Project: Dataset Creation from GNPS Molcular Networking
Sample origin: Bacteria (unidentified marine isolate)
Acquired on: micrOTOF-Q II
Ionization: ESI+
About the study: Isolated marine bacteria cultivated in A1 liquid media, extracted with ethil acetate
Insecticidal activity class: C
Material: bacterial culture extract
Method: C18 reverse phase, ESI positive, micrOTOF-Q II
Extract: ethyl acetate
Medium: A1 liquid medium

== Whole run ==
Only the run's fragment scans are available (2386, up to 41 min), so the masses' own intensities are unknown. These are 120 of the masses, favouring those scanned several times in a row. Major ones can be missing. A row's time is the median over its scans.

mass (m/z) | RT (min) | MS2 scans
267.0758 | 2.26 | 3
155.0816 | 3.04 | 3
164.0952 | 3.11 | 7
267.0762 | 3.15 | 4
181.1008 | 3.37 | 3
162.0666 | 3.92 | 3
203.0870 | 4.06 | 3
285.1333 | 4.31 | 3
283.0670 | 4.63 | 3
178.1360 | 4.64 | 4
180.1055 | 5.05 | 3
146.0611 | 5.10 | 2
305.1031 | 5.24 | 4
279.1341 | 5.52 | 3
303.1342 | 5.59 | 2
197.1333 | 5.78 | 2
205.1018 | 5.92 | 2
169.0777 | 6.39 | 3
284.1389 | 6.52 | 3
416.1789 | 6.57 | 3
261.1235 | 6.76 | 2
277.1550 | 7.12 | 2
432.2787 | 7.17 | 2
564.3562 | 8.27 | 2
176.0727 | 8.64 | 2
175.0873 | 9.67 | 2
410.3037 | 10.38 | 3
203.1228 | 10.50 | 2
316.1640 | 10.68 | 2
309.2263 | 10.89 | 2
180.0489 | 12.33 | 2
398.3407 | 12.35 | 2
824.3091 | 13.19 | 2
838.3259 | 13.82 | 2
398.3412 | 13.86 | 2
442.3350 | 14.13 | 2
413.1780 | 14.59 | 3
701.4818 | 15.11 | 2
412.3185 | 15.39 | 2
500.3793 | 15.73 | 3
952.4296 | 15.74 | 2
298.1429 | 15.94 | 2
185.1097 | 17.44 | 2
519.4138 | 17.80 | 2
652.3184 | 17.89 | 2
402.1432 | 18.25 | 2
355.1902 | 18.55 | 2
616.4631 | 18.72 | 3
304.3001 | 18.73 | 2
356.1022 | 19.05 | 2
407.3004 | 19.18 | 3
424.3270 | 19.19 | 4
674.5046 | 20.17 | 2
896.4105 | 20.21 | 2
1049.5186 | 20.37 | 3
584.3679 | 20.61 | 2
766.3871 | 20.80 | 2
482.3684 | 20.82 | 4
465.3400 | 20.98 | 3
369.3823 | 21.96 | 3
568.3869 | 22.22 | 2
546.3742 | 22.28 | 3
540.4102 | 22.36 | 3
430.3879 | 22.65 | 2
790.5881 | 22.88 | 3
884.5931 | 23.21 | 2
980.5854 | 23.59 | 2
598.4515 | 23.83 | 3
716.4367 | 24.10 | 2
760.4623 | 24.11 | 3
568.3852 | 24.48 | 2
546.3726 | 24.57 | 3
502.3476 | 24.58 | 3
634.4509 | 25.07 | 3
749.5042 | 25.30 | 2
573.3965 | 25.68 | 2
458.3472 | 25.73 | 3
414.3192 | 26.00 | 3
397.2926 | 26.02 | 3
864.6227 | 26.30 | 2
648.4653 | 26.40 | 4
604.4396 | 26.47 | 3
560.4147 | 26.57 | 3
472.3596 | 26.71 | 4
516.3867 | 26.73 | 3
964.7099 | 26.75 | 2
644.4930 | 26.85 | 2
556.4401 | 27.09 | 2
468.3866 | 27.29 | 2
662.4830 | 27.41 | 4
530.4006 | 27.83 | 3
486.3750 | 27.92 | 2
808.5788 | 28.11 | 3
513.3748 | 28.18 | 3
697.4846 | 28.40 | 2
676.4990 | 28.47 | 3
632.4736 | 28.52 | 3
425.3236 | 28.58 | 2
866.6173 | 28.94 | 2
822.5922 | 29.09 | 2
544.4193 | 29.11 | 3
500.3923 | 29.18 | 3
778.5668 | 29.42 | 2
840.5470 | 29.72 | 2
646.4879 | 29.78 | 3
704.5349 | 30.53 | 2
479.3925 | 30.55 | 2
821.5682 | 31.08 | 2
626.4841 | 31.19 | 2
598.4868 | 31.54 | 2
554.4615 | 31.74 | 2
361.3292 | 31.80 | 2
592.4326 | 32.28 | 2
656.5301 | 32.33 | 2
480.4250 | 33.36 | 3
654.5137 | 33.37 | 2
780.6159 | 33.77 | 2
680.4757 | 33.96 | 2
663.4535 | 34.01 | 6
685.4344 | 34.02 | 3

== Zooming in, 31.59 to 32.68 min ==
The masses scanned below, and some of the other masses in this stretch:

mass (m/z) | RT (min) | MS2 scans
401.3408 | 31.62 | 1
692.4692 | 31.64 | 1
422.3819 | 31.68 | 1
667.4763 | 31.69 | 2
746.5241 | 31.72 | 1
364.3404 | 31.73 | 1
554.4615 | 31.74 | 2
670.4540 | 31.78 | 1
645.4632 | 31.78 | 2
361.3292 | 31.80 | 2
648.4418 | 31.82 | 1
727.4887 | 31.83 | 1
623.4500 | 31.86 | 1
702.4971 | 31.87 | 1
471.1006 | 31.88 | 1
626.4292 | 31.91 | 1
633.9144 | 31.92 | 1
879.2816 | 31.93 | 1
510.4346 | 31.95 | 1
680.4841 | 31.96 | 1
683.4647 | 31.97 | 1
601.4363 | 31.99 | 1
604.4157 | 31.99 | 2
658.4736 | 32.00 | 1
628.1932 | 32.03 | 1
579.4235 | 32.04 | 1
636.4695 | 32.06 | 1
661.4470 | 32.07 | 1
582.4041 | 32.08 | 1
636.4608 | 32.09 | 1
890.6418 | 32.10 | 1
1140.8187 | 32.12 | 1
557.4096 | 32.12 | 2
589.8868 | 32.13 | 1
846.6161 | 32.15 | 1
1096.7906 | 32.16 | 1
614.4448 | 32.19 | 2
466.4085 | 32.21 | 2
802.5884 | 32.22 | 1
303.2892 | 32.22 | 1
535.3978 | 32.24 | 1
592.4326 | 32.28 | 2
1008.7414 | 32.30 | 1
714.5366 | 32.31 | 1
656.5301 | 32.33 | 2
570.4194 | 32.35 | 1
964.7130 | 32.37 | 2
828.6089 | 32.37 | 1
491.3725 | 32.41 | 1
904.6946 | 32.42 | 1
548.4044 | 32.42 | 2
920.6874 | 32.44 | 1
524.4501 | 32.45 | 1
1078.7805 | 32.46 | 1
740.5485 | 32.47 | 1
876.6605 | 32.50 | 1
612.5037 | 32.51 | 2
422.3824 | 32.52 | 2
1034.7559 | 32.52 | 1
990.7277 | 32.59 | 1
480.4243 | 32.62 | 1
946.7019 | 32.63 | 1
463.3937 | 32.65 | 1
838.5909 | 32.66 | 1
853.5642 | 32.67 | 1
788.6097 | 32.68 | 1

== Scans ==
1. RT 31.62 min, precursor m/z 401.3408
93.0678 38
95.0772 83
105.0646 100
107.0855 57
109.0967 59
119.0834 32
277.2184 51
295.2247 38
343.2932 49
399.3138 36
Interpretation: Unassigned.

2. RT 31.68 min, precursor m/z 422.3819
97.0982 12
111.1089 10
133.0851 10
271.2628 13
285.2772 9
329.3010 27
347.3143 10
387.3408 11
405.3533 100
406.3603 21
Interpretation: Precursor loses NH3 to 405.3533, H2O + NH3 to 387.3408.

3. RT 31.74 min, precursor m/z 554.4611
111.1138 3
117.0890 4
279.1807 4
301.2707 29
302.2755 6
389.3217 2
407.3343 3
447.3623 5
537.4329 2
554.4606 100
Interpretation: Likely formula C29H60O8 ([M+NH4]+, ion C29H64NO8+).
Peak formulas, by exact mass: 554.4606 C29H64NO8+ (precursor); 537.4329 C29H61O8+; 407.3343 C22H47O6+; 301.2707 C18H37O3+; 279.1807 C13H27O6+; 117.0890 C6H13O2+

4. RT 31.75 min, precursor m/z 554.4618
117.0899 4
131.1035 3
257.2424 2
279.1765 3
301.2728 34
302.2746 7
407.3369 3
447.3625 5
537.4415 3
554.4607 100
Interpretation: Likely formula C29H60O8 ([M+NH4]+, ion C29H64NO8+).
Peak formulas, by exact mass: 554.4607 C29H64NO8+ (precursor); 407.3369 C22H47O6+; 301.2728 C18H37O3+; 279.1765 C13H27O6+; 117.0899 C6H13O2+

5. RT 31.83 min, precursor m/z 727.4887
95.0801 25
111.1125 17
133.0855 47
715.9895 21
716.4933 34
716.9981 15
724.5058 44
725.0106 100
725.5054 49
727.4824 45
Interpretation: No annotation.

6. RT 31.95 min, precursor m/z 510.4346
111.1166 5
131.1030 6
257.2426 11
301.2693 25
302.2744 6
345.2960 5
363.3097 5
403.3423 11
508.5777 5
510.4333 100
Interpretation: Likely formula C27H56O7 ([M+NH4]+, ion C27H60NO7+).

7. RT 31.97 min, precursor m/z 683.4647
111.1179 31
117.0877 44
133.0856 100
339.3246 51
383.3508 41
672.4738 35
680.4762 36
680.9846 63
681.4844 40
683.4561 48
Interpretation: Small ions: 111.1179 C8H15+.

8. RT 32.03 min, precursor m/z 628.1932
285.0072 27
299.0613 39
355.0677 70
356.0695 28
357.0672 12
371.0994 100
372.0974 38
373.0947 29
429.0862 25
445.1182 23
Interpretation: Unknown.

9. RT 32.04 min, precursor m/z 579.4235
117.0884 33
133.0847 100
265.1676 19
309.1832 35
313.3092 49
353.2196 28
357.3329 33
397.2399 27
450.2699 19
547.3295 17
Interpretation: No annotation.

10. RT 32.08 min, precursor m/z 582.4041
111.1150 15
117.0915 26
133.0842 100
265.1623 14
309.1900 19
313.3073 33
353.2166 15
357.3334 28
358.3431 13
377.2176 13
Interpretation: Formula candidates: C32H56NO8+ 0.16. Small ions: 111.1150 C8H15+.

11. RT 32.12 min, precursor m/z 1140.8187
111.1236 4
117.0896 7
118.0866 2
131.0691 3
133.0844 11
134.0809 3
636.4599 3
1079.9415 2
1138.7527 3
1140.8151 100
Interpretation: Tentative composition C56H118NO21+.
Peak formulas, by exact mass: 1140.8151 C56H118NO21+ (precursor); 133.0844 C6H13O3+; 131.0691 C6H11O3+; 117.0896 C6H13O2+

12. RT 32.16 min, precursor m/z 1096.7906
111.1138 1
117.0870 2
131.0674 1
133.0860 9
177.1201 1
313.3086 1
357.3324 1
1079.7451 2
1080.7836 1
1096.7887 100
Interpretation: Likely formula C54H110O20 ([M+NH4]+, ion C54H114NO20+). This scan alone may not settle the call.
Peak formulas, by exact mass: 1096.7887 C54H114NO20+ (precursor); 357.3324 C22H45O3+; 313.3086 C20H41O2+; 133.0860 C6H13O3+
Candidates for C54H110O20 [M+NH4]+, with the chance of each: CCCCCCCCCCCCCCCCOCCOCCOCCOCCOCCOCCOCCOCCOCCOCCOCCOCCOCCOCCOCCOCCOCCOCCOCCO 0.39; other 0.61

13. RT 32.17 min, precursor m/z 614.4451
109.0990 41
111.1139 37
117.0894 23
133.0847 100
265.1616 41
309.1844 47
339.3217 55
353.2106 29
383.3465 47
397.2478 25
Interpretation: Formula candidates: C37H60NO6+ 0.15.

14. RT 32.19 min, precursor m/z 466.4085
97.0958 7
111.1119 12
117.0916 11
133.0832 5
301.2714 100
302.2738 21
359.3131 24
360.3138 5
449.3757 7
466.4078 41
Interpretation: Likely formula C25H52O6 ([M+NH4]+, ion C25H56NO6+). Much of the strong signal is not assigned to this ion.

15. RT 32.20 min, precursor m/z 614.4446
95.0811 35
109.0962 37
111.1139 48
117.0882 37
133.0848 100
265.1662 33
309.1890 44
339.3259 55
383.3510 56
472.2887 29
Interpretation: Tentative composition C30H64NO11+. Much of the strong signal is not assigned to this ion.

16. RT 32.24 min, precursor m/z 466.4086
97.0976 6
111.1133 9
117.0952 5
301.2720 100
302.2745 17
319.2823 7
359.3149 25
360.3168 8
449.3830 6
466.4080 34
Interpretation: Likely formula C25H52O6 ([M+NH4]+, ion C25H56NO6+). Much of the strong signal is not assigned to this ion.

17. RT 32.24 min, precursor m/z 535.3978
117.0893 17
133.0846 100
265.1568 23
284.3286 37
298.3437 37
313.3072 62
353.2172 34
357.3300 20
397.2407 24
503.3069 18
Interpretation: Tentative composition C32H55O6+. Much of the strong signal is not assigned to this ion.

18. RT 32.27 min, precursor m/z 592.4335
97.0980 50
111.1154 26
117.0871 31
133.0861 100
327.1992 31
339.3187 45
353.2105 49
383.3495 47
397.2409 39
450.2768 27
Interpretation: Small ions: 111.1154 C8H15+.

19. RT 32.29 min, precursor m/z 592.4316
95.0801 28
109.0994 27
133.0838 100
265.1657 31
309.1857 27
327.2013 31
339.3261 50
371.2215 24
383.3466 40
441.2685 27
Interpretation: Unknown.

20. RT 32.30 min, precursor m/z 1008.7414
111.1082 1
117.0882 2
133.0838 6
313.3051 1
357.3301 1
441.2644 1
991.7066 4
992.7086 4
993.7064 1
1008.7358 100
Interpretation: Tentative composition C50H106NO18+. Class: Organooxygen compounds.
Peak formulas, by exact mass: 1008.7358 C50H106NO18+ (precursor); 992.7086 C49H102NO18+; 991.7066 C50H103O18+; 313.3051 C20H41O2+; 133.0838 C6H13O3+

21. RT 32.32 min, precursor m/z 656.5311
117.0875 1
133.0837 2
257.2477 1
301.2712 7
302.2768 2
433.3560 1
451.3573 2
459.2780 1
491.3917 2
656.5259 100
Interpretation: Likely formula C34H70O10 ([M+NH4]+, ion C34H74NO10+). Class: Organooxygen compounds.
Peak formulas, by exact mass: 656.5259 C34H74NO10+ (precursor); 451.3573 C24H51O7+; 301.2712 C18H37O3+; 257.2477 C16H33O2+
Candidates for C34H70O10 [M+NH4]+, with the chance of each: CCCCCCCCCCCCOCCOCCOCCOCCOCCOC(C)COC(C)COC(C)COC(C)CO 0.07; CCCCCCCCCCCCOCCOCCOCCOCCOCCOCCOC(C)COC(C)COC(C)COC (in silico) 0.06; other 0.87

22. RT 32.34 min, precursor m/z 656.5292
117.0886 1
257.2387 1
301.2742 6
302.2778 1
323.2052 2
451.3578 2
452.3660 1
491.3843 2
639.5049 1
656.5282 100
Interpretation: Likely formula C34H70O10 ([M+NH4]+, ion C34H74NO10+). Class: Organooxygen compounds.
Peak formulas, by exact mass: 656.5282 C34H74NO10+ (precursor); 639.5049 C34H71O10+; 451.3578 C24H51O7+; 323.2052 C15H31O7+; 301.2742 C18H37O3+; 117.0886 C6H13O2+
Candidates for C34H70O10 [M+NH4]+, with the chance of each: CCCCCCCCCCCCOCCOCCOCCOCCOCCOC(C)COC(C)COC(C)COC(C)CO 0.07; CCCCCCCCCCCCOCCOCCOCCOCCOCCOCCOC(C)COC(C)COC(C)COC (in silico) 0.06; other 0.87

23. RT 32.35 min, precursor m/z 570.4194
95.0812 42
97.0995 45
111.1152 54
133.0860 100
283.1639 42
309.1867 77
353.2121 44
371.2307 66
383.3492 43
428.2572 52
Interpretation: Small ions: 111.1152 C8H15+, 97.0995 C7H13+.

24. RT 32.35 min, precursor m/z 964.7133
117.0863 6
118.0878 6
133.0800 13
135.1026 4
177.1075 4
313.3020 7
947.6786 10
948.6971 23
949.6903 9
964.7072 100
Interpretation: Precursor loses NH3 to 947.6786.

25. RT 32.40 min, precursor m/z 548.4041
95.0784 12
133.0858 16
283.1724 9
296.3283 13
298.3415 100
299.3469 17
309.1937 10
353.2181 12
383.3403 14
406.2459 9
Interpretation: No annotation.

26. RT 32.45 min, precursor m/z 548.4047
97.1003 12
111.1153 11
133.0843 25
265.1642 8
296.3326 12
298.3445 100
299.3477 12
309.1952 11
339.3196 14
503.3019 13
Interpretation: Small ions: 111.1153 C8H15+, 97.1003 C7H13+.

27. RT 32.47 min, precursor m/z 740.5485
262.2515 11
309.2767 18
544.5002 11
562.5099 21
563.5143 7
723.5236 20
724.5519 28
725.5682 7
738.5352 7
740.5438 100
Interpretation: Precursor loses NH3 to 723.5236.

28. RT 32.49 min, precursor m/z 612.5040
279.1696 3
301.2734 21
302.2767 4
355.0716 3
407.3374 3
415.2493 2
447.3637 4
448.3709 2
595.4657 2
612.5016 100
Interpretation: Tentative composition C32H70NO9+.
Peak formulas, by exact mass: 612.5016 C32H70NO9+ (precursor); 407.3374 C22H47O6+; 301.2734 C18H37O3+

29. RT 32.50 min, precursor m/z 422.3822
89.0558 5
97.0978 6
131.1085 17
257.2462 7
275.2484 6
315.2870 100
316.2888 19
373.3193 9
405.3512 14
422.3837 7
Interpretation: Likely formula C23H48O5 ([M+NH4]+, ion C23H52NO5+). Much of the strong signal is not assigned to this ion.

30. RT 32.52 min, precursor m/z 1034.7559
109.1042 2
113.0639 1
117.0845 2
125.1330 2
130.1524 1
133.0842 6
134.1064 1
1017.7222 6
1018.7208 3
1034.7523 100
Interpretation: Precursor loses NH3 to 1017.7222. Small ions: 125.1330 C9H17+.

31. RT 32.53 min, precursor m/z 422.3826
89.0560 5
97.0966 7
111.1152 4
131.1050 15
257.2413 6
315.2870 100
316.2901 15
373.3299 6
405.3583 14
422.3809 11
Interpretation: Likely formula C23H48O5 ([M+NH4]+, ion C23H52NO5+). Much of the strong signal is not assigned to this ion.

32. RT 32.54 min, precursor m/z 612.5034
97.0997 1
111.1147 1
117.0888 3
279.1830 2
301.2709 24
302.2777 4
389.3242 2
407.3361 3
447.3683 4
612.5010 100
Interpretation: Tentative composition C32H70NO9+.
Peak formulas, by exact mass: 612.5010 C32H70NO9+ (precursor); 407.3361 C22H47O6+; 301.2709 C18H37O3+; 117.0888 C6H13O2+; 111.1147 C8H15+; 97.0997 C7H13+

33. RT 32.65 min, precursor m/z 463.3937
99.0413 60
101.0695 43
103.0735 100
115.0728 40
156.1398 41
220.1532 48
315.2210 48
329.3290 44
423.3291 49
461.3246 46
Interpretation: Small ions: 101.0695 C4H9N2O+.

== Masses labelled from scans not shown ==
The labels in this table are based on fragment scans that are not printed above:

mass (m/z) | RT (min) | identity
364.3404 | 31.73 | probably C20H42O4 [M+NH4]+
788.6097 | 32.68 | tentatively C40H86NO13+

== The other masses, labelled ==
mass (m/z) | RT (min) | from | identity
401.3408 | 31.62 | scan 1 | unknown
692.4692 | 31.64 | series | likely a PEG-type polymer or detergent, one of a series with steps of C2H4O
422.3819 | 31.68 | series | likely a PEG-type polymer or detergent, one of a series with steps of C2H4O
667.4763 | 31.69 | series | likely a PEG-type polymer or detergent, one of a series with steps of C2H4O
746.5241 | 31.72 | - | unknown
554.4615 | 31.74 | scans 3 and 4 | probably C29H60O8 [M+NH4]+, in a PEG-type series, so probably a contaminant
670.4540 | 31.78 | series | likely a PEG-type polymer or detergent, one of a series with steps of C2H4O
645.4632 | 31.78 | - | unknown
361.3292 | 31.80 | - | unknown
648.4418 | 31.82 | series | likely a PEG-type polymer or detergent, one of a series with steps of C2H4O
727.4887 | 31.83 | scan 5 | unknown
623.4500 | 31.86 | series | likely a PEG-type polymer or detergent, one of a series with steps of C2H4O
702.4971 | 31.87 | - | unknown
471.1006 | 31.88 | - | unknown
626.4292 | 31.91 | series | likely a PEG-type polymer or detergent, one of a series with steps of C2H4O
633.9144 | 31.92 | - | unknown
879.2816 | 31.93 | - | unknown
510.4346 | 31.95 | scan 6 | probably C27H56O7 [M+NH4]+, in a PEG-type series, so probably a contaminant
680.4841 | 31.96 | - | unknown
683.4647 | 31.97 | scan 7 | unknown
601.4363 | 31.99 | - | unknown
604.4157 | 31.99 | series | likely a PEG-type polymer or detergent, one of a series with steps of C2H4O
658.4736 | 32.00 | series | likely a PEG-type polymer or detergent, one of a series with steps of C2H4O
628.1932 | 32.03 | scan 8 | unknown
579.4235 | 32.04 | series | likely a PEG-type polymer or detergent, one of a series with steps of C2H4O
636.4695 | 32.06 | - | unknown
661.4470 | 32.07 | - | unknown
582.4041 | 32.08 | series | likely a PEG-type polymer or detergent, one of a series with steps of C2H4O
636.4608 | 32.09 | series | likely a PEG-type polymer or detergent, one of a series with steps of C2H4O
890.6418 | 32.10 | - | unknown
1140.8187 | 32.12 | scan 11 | tentatively C56H118NO21+
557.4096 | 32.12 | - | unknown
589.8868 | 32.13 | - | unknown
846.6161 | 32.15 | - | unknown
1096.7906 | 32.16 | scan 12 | probably C54H110O20 [M+NH4]+
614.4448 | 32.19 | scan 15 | tentatively C30H64NO11+ (the spectrum may be mixed), in a PEG-type series, so probably a contaminant
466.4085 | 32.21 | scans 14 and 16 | probably C25H52O6 [M+NH4]+ (the spectrum may be mixed), in a PEG-type series, so probably a contaminant
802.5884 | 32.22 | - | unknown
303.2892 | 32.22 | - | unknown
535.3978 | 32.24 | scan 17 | tentatively C32H55O6+ (the spectrum may be mixed), in a PEG-type series, so probably a contaminant
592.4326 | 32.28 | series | likely a PEG-type polymer or detergent, one of a series with steps of C2H4O
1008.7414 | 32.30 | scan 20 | tentatively C50H106NO18+
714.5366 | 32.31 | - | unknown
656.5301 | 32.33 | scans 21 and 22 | probably C34H70O10 [M+NH4]+, in a PEG-type series, so probably a contaminant
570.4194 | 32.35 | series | likely a PEG-type polymer or detergent, one of a series with steps of C2H4O
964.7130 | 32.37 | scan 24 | unknown
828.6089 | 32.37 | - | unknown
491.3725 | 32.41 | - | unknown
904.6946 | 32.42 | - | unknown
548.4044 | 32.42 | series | likely a PEG-type polymer or detergent, one of a series with steps of C2H4O
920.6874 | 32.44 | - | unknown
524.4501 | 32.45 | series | likely a PEG-type polymer or detergent, one of a series with steps of C2H4O
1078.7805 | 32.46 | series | likely a PEG-type polymer or detergent, one of a series with steps of C2H4O
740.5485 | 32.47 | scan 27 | unknown
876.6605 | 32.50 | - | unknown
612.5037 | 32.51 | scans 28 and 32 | tentatively C32H70NO9+, in a PEG-type series, so probably a contaminant
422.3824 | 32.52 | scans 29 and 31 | probably C23H48O5 [M+NH4]+ (the spectrum may be mixed), in a PEG-type series, so probably a contaminant
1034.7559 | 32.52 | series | likely a PEG-type polymer or detergent, one of a series with steps of C2H4O
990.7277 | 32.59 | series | likely a PEG-type polymer or detergent, one of a series with steps of C2H4O
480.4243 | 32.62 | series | likely a PEG-type polymer or detergent, one of a series with steps of C2H4O
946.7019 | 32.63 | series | likely a PEG-type polymer or detergent, one of a series with steps of C2H4O
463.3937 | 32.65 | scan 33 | unknown
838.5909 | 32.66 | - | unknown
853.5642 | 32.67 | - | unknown